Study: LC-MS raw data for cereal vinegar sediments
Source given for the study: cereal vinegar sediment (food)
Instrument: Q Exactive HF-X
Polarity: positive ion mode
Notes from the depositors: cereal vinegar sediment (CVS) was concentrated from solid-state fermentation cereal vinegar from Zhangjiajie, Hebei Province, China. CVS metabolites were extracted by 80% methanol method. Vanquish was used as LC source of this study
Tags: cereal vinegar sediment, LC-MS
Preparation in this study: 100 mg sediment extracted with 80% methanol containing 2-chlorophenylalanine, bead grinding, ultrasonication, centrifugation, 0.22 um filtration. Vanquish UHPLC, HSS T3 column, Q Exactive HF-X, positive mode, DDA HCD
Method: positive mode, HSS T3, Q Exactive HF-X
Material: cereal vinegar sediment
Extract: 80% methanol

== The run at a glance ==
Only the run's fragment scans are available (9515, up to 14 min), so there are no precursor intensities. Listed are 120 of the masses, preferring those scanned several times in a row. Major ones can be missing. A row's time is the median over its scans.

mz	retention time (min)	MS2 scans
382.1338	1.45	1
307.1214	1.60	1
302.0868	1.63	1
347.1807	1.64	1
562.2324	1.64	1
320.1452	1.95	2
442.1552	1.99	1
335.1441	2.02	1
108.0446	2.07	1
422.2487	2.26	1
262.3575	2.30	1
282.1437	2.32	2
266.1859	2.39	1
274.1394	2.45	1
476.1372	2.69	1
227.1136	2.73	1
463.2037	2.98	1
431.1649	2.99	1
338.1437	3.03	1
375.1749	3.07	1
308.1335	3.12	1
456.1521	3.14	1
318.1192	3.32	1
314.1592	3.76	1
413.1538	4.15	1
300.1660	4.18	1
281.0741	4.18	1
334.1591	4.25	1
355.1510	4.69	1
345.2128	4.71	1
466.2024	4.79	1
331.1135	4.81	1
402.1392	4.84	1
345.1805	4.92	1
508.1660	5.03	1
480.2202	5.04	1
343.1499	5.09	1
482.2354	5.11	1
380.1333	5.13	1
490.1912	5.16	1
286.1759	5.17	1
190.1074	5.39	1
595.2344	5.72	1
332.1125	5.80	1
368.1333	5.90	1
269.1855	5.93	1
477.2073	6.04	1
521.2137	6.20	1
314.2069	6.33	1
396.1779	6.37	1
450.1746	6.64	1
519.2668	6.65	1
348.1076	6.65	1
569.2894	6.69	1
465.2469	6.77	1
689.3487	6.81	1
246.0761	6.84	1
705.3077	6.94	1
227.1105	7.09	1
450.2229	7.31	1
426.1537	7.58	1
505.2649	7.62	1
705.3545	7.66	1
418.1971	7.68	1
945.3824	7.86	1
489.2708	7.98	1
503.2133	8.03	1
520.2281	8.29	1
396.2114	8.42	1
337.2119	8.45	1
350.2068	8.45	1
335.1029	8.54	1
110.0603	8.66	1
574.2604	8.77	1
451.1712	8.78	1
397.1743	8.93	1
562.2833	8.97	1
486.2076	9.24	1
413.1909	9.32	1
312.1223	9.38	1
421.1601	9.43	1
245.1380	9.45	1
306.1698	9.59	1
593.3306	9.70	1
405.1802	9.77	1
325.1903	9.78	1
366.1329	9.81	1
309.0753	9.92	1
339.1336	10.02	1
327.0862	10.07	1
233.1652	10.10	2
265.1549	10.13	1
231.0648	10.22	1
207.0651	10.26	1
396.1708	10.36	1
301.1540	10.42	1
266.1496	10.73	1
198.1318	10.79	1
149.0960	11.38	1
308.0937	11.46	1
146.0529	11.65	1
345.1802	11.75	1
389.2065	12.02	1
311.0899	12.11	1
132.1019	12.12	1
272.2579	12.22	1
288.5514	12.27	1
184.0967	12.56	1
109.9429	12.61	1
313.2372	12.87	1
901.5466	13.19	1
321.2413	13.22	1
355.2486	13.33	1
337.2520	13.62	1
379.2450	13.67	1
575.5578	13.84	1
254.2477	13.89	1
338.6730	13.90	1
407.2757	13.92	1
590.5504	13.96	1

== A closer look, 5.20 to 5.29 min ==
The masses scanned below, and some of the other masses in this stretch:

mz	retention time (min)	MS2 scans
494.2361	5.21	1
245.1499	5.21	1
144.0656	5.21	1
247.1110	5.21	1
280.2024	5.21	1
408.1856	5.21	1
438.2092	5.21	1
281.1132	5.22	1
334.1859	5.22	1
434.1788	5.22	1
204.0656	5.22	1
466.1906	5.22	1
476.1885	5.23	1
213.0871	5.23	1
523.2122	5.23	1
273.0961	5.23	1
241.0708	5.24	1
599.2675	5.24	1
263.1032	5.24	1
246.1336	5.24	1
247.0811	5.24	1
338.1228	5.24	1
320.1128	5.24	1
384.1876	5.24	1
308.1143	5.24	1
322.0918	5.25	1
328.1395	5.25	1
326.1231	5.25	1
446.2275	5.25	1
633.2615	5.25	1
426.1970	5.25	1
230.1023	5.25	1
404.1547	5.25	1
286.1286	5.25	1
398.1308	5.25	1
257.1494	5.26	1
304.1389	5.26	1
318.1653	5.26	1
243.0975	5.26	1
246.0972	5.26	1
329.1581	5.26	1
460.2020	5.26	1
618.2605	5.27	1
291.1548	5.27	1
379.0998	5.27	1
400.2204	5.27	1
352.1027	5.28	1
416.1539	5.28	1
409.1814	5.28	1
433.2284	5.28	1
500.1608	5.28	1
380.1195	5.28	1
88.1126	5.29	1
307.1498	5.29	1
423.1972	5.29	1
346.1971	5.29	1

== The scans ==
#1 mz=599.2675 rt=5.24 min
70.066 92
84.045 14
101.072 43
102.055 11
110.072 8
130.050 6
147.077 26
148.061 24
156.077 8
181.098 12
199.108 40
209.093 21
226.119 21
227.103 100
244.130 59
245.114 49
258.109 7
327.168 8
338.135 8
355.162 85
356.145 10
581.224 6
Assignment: Ion C25H39N6O11+, likely [M+H]+ of C25H38N6O11; structure open. (p = 1.00).
Annotated peaks:
- 327.168 C14H23N4O5+
- 258.109 C10H16N3O5+
- 245.114 C10H17N2O5+
- 244.130 C10H18N3O4+
- 227.103 C10H15N2O4+
- 226.119 C10H16N3O3+
- 209.093 C10H13N2O3+
- 199.108 C9H15N2O3+
- 181.098 C9H13N2O2+
- 156.077 C6H10N3O2+
- 148.061 C5H10NO4+
- 147.077 C5H11N2O3+
- 130.050 C5H8NO3+
- 110.072 C5H8N3+
- 102.055 C4H8NO2+
- 101.072 C4H9N2O+
- 84.045 C4H6NO+
- 70.066 C4H8N+

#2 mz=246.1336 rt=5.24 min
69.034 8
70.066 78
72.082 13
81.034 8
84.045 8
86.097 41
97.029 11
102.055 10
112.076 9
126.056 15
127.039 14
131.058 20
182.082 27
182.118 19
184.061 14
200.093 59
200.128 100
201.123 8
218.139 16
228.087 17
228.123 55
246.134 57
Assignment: Composition C11H20NO5+; not identified further. (p = 0.99).
Annotated peaks:
- 246.134 C11H20NO5+ (precursor)
- 228.123 C11H18NO4+ (H2O lost)
- 218.139 C10H20NO4+ (CO lost)
- 200.128 C10H18NO3+ (CH2O2 lost)
- 200.093 C9H14NO4+ (C2H6O lost)
- 184.061 C8H10NO4+
- 182.118 C10H16NO2+ (CH2O2 + H2O lost)
- 182.082 C9H12NO3+
- 127.039 C6H7O3+
- 126.056 C6H8NO2+
- 112.076 C6H10NO+
- 102.055 C4H8NO2+
- 97.029 C5H5O2+
- 86.097 C5H12N+
- 84.045 C4H6NO+
- 81.034 C5H5O+
- 72.082 C4H10N+
- 70.066 C4H8N+
- 69.034 C4H5O+

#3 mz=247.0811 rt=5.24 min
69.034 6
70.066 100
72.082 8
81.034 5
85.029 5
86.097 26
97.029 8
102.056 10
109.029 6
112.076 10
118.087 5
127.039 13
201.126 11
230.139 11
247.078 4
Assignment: By mass alone: 127.039 C6H7O3+, 112.076 C6H10NO+, 109.029 C6H5O2+, 102.056 C4H8NO2+, 97.029 C5H5O2+, 81.034 C5H5O+, 72.082 C4H10N+, 70.066 C4H8N+, 69.034 C4H5O+. Often a marker: 70.066 (proline immonium); isomers are possible.

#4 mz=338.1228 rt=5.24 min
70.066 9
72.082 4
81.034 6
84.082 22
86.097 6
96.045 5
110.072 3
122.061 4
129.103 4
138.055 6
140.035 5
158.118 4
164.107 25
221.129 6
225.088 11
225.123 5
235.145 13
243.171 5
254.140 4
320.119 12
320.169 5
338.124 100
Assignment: By mass alone: 164.107 C10H14NO+, 158.118 C8H16NO2+, 140.035 C6H6NO3+, 138.055 C7H8NO2+, 129.103 C6H13N2O+, 122.061 C7H8NO+, 110.072 C5H8N3+, 96.045 C5H6NO+, 86.097 C5H12N+, 84.082 C5H10N+, 81.034 C5H5O+, 72.082 C4H10N+, 70.066 C4H8N+. Often a marker: 86.097 (leucine or isoleucine immonium), 84.082 (lysine or pipecolate immonium), 70.066 (proline immonium); isomers are possible.

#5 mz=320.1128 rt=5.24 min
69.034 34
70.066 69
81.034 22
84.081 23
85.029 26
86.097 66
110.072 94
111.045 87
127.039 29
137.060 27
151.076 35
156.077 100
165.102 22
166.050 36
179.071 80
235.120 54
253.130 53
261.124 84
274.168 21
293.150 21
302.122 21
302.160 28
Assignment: By mass alone: 156.077 C6H10N3O2+, 127.039 C6H7O3+, 111.045 C6H7O2+, 110.072 C5H8N3+, 86.097 C5H12N+, 85.029 C4H5O2+, 84.081 C5H10N+, 81.034 C5H5O+, 70.066 C4H8N+, 69.034 C4H5O+. Often a marker: 110.072 (histidine immonium), 86.097 (leucine or isoleucine immonium), 84.081 (lysine or pipecolate immonium); isomers are possible.

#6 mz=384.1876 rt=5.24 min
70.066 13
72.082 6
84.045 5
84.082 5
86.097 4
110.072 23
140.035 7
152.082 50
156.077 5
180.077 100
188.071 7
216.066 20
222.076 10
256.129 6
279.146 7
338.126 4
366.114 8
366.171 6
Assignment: Best ion formula, uncertain: C16H26N5O6+. (p = 0.56).
Annotated peaks:
- 279.146 C13H19N4O3+
- 256.129 C11H18N3O4+
- 188.071 C11H10NO2+
- 180.077 C8H10N3O2+
- 156.077 C6H10N3O2+
- 152.082 C7H10N3O+
- 140.035 C6H6NO3+
- 110.072 C5H8N3+
- 86.097 C5H12N+
- 84.082 C5H10N+
- 84.045 C4H6NO+
- 72.082 C4H10N+
- 70.066 C4H8N+

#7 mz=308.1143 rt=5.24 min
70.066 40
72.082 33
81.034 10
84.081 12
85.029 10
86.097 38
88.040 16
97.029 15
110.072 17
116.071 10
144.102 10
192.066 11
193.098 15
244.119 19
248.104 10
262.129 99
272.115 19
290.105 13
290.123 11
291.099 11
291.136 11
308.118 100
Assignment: Mass differences fit H2O to 290.105. By mass alone: 144.102 C7H14NO2+, 116.071 C5H10NO2+, 110.072 C5H8N3+, 97.029 C5H5O2+, 88.040 C3H6NO2+, 86.097 C5H12N+, 85.029 C4H5O2+, 84.081 C5H10N+, 81.034 C5H5O+, 72.082 C4H10N+, 70.066 C4H8N+. Often a marker: 110.072 (histidine immonium), 86.097 (leucine or isoleucine immonium), 70.066 (proline immonium); isomers are possible.

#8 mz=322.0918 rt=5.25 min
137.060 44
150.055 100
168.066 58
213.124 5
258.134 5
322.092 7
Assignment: Best ion formula, uncertain: C15H16NO7+. (p = 0.63).
Annotated peaks:
- 322.092 C15H16NO7+ (precursor)
- 168.066 C8H10NO3+
- 150.055 C8H8NO2+
- 137.060 C8H9O2+

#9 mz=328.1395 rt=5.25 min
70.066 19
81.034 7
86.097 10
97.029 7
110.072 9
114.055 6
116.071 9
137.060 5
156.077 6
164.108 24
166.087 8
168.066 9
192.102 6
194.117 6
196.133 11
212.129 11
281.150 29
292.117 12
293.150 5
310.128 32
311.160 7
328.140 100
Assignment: Best ion formula, uncertain: C15H22NO7+. (p = 0.84).
Annotated peaks:
- 328.140 C15H22NO7+ (precursor)
- 212.129 C11H18NO3+
- 196.133 C11H18NO2+
- 194.117 C11H16NO2+
- 192.102 C11H14NO2+
- 168.066 C8H10NO3+
- 166.087 C9H12NO2+
- 164.108 C10H14NO+
- 137.060 C8H9O2+
- 116.071 C5H10NO2+
- 114.055 C5H8NO2+
- 97.029 C5H5O2+
- 86.097 C5H12N+
- 81.034 C5H5O+
- 70.066 C4H8N+

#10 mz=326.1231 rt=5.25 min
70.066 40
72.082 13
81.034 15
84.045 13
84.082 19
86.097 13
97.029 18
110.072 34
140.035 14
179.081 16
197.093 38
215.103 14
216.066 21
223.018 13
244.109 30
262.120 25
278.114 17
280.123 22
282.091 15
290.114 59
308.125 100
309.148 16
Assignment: By mass alone: 140.035 C6H6NO3+, 110.072 C5H8N3+, 97.029 C5H5O2+, 86.097 C5H12N+, 84.082 C5H10N+, 84.045 C4H6NO+, 81.034 C5H5O+, 72.082 C4H10N+, 70.066 C4H8N+. Often a marker: 110.072 (histidine immonium), 84.082 (lysine or pipecolate immonium), 70.066 (proline immonium); isomers are possible.

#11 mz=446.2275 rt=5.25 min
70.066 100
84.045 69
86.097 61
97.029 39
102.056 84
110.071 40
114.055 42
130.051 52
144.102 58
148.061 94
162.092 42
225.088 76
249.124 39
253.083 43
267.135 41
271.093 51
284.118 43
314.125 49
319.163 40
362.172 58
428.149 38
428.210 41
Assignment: Candidate ion formulas, none certain: C23H32N3O6+, score 0.12. By mass alone: 148.061 C5H10NO4+, 144.102 C7H14NO2+, 130.051 C5H8NO3+, 114.055 C5H8NO2+, 110.071 C5H8N3+, 102.056 C4H8NO2+, 97.029 C5H5O2+, 86.097 C5H12N+, 84.045 C4H6NO+, 70.066 C4H8N+. Often a marker: 110.071 (histidine immonium), 86.097 (leucine or isoleucine immonium), 84.045 (glutamate or glutamine fragment); isomers are possible.

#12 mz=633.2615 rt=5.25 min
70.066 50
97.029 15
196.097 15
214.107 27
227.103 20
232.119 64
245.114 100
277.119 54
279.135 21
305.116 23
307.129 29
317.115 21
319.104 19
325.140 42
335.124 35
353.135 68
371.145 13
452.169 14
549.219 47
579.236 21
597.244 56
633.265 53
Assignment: Best ion formula, uncertain: C26H41N4O14+. (p = 0.53).
Annotated peaks:
- 633.265 C26H41N4O14+ (precursor)
- 597.244 C26H37N4O12+ (2 H2O lost)
- 549.219 C24H37O14+ (C2H4N4 lost)
- 452.169 C20H26N3O9+
- 353.135 C16H21N2O7+
- 335.124 C16H19N2O6+
- 325.140 C15H21N2O6+
- 317.115 C16H17N2O5+
- 305.116 C15H17N2O5+
- 279.135 C14H19N2O4+
- 277.119 C14H17N2O4+
- 245.114 C10H17N2O5+
- 232.119 C10H18NO5+
- 227.103 C10H15N2O4+
- 214.107 C8H14N4O3+•
- 196.097 C10H14NO3+
- 97.029 C5H5O2+
- 70.066 C4H8N+

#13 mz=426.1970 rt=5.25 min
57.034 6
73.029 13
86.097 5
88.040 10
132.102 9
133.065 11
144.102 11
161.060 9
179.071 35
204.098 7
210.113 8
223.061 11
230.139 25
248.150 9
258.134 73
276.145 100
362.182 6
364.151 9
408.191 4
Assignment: Ion C17H32NO11+, likely [M+H]+ of C17H31NO11; structure open. (p = 0.99).
Annotated peaks:
- 362.182 C16H28NO8+ (CH2O2 + H2O lost)
- 276.145 C12H22NO6+
- 258.134 C12H20NO5+
- 248.150 C11H22NO5+
- 230.139 C11H20NO4+
- 223.061 C11H11O5+
- 210.113 C11H16NO3+
- 179.071 C10H11O3+
- 161.060 C10H9O2+
- 144.102 C7H14NO2+
- 133.065 C9H9O+
- 132.102 C6H14NO2+
- 88.040 C3H6NO2+
- 86.097 C5H12N+
- 73.029 C3H5O2+
- 57.034 C3H5O+

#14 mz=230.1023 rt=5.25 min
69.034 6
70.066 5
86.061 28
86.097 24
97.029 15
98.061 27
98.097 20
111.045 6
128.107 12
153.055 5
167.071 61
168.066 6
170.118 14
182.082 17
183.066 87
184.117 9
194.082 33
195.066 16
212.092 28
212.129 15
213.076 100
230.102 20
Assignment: Composition C10H16NO5+; not identified further. (p = 1.00).
Annotated peaks:
- 230.102 C10H16NO5+ (precursor)
- 213.076 C10H13O5+ (NH3 lost)
- 212.092 C10H14NO4+ (H2O lost)
- 195.066 C10H11O4+ (H2O + NH3 lost)
- 194.082 C10H12NO3+ (2 H2O lost)
- 183.066 C9H11O4+ (CH5NO lost)
- 182.082 C9H12NO3+ (CH4O2 lost)
- 168.066 C8H10NO3+ (C2H6O2 lost)
- 167.071 C9H11O3+ (CH5NO2 lost)
- 153.055 C8H9O3+ (C2H7NO2 lost)
- 128.107 C7H14NO+
- 111.045 C6H7O2+
- 98.097 C6H12N+
- 98.061 C5H8NO+
- 97.029 C5H5O2+
- 86.097 C5H12N+
- 86.061 C4H8NO+
- 70.066 C4H8N+
- 69.034 C4H5O+

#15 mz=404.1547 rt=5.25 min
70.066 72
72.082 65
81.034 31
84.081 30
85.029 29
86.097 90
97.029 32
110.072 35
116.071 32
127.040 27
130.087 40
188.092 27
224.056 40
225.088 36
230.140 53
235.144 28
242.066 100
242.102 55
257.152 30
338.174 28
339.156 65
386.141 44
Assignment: Mass differences fit C6H10O5 to 242.102. By mass alone: 130.087 C6H12NO2+, 127.040 C6H7O3+, 116.071 C5H10NO2+, 110.072 C5H8N3+, 97.029 C5H5O2+, 86.097 C5H12N+, 85.029 C4H5O2+, 84.081 C5H10N+, 81.034 C5H5O+, 72.082 C4H10N+, 70.066 C4H8N+. Often a marker: 110.072 (histidine immonium), 86.097 (leucine or isoleucine immonium), 84.081 (lysine or pipecolate immonium); isomers are possible.

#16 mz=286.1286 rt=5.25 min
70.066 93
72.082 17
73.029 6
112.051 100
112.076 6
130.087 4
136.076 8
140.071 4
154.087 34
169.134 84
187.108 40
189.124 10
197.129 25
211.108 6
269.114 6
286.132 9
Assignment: Composition C13H20NO6+; not identified further. Another ion of the same compound would help confirm this.

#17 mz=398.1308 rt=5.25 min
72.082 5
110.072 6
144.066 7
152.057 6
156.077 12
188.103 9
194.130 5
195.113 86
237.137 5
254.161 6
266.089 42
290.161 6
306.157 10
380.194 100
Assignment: By mass alone: 156.077 C6H10N3O2+, 144.066 C6H10NO3+, 110.072 C5H8N3+, 72.082 C4H10N+.

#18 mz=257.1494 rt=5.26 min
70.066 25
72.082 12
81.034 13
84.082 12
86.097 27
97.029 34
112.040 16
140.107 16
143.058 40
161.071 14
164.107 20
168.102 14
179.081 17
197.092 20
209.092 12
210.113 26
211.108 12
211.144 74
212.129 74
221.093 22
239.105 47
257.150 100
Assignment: Composition C12H21N2O4+; not identified further. (p = 0.98).
Annotated peaks:
- 257.150 C12H21N2O4+ (precursor)
- 212.129 C11H18NO3+ (CH3NO lost)
- 211.144 C11H19N2O2+ (CH2O2 lost)
- 211.108 C10H15N2O3+ (C2H6O lost)
- 210.113 C11H16NO3+ (CH5NO lost)
- 209.092 C10H13N2O3+
- 197.092 C9H13N2O3+ (C3H8O lost)
- 168.102 C9H14NO2+ (C3H7NO2 lost)
- 164.107 C10H14NO+ (C2H7NO3 lost)
- 161.071 C9H9N2O+
- 140.107 C8H14NO+
- 112.040 C5H6NO2+
- 97.029 C5H5O2+
- 86.097 C5H12N+
- 84.082 C5H10N+
- 81.034 C5H5O+
- 72.082 C4H10N+
- 70.066 C4H8N+

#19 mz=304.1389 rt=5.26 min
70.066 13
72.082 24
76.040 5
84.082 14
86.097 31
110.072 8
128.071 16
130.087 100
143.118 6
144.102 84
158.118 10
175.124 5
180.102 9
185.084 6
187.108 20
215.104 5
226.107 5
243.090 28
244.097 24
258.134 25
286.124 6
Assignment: Composition C13H22NO7+; not identified further. (p = 0.97).
Annotated peaks:
- 258.134 C12H20NO5+ (CH2O2 lost)
- 180.102 C10H14NO2+
- 158.118 C8H16NO2+
- 144.102 C7H14NO2+
- 130.087 C6H12NO2+
- 128.071 C6H10NO2+
- 86.097 C5H12N+
- 84.082 C5H10N+
- 76.040 C2H6NO2+
- 72.082 C4H10N+
- 70.066 C4H8N+

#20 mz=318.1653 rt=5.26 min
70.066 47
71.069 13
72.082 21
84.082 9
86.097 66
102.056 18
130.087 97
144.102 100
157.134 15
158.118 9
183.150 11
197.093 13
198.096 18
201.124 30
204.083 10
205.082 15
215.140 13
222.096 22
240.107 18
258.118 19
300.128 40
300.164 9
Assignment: Best ion formula, uncertain: C13H24N3O6+. (p = 0.76).
Annotated peaks:
- 215.140 C10H19N2O3+
- 205.082 C7H13N2O5+
- 201.124 C9H17N2O3+
- 197.093 C9H13N2O3+
- 183.150 C10H19N2O+
- 158.118 C8H16NO2+
- 157.134 C8H17N2O+
- 144.102 C7H14NO2+
- 130.087 C6H12NO2+
- 102.056 C4H8NO2+
- 86.097 C5H12N+
- 84.082 C5H10N+
- 72.082 C4H10N+
- 70.066 C4H8N+

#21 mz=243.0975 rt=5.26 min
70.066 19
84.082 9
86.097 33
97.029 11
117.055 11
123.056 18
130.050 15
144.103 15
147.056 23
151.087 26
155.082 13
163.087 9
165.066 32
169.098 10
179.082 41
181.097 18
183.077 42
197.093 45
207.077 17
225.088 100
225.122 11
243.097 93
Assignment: Ion C10H15N2O5+, likely [M+H]+ of C10H14N2O5; structure open. (p = 0.83).
Annotated peaks:
- 243.097 C10H15N2O5+ (precursor)
- 225.088 C10H13N2O4+ (H2O lost)
- 207.077 C10H11N2O3+ (2 H2O lost)
- 197.093 C9H13N2O3+ (CH2O2 lost)
- 183.077 C8H11N2O3+ (C2H4O2 lost)
- 179.082 C9H11N2O2+ (CH2O2 + H2O lost)
- 169.098 C8H13N2O2+ (C2H2O3 lost)
- 165.066 C8H9N2O2+ (C2H6O3 lost)
- 163.087 C9H11N2O+ (CH4O4 lost)
- 155.082 C7H11N2O2+ (C3H4O3 lost)
- 151.087 C8H11N2O+ (C2H4O4 lost)
- 147.056 C8H7N2O+
- 144.103 C7H14NO2+ (C3HNO3 lost)
- 130.050 C5H8NO3+
- 123.056 C6H7N2O+
- 117.055 C5H9O3+
- 97.029 C5H5O2+
- 86.097 C5H12N+
- 84.082 C5H10N+
- 70.066 C4H8N+

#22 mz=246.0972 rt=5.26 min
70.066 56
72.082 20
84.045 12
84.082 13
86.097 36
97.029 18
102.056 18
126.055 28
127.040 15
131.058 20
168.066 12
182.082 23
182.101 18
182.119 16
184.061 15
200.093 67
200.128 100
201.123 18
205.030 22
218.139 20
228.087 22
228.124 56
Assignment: Ion C10H16NO6+, likely [M+H]+ of C10H15NO6; structure open. (p = 0.82).
Annotated peaks:
- 228.087 C10H14NO5+ (H2O lost)
- 200.093 C9H14NO4+ (CH2O2 lost)
- 184.061 C8H10NO4+ (C2H6O2 lost)
- 182.082 C9H12NO3+ (CH2O2 + H2O lost)
- 168.066 C8H10NO3+ (C2H6O3 lost)
- 127.040 C6H7O3+
- 126.055 C6H8NO2+
- 102.056 C4H8NO2+
- 97.029 C5H5O2+
- 86.097 C5H12N+
- 84.082 C5H10N+
- 84.045 C4H6NO+
- 72.082 C4H10N+
- 70.066 C4H8N+

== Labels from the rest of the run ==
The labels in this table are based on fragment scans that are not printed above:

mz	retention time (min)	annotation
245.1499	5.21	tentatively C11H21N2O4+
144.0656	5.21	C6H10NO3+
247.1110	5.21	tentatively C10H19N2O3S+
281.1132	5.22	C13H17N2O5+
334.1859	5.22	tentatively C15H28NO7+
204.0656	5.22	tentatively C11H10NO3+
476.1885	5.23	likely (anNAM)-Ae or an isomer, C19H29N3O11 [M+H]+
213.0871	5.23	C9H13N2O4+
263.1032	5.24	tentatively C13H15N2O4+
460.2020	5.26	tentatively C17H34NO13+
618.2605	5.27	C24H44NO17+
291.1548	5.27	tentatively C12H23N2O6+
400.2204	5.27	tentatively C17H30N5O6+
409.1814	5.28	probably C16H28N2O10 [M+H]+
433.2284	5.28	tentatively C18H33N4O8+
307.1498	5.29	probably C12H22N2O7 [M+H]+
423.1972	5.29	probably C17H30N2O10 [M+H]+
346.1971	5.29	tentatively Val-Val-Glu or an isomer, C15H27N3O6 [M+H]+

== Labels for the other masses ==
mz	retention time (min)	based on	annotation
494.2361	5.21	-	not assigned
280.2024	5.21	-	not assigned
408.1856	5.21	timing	probably [M+H-H2O]+ of the molecule that gives 426.1970 (C17H31NO11)
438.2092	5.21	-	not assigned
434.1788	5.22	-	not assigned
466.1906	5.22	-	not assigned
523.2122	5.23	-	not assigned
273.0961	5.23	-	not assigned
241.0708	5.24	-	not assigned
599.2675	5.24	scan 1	probably C25H38N6O11 [M+H]+
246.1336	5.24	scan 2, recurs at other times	C11H20NO5+ (perhaps background, or a peak's tail)
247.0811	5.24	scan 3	not assigned
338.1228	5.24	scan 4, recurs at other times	not assigned (perhaps background, or a peak's tail)
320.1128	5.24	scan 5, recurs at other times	not assigned (perhaps background, or a peak's tail)
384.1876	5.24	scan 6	tentatively C16H26N5O6+
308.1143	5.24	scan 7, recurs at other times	not assigned (perhaps background, or a peak's tail)
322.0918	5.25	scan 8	tentatively C15H16NO7+
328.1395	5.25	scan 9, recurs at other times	tentatively C15H22NO7+ (perhaps background, or a peak's tail)
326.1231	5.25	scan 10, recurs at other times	not assigned (perhaps background, or a peak's tail)
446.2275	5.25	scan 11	not assigned
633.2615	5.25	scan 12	tentatively C26H41N4O14+
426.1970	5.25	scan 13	probably C17H31NO11 [M+H]+
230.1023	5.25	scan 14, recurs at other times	C10H16NO5+ (perhaps background, or a peak's tail)
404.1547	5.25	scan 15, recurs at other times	not assigned (perhaps background, or a peak's tail)
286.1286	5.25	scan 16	probably C13H20NO6+
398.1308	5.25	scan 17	not assigned
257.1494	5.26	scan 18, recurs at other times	C12H21N2O4+ (perhaps background, or a peak's tail)
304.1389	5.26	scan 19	C13H22NO7+
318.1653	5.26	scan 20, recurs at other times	tentatively C13H24N3O6+ (perhaps background, or a peak's tail)
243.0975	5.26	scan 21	probably C10H14N2O5 [M+H]+
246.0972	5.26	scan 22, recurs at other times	probably C10H15NO6 [M+H]+ (perhaps background, or a peak's tail)
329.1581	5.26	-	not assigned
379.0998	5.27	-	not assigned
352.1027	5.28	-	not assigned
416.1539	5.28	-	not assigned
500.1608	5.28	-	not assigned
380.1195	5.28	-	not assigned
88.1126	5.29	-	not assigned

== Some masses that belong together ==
- At 5.25 min, 2 masses probably come from one molecule, C17H31NO11: 426.1970 [M+H]+ and 408.1856 [M+H-H2O]+.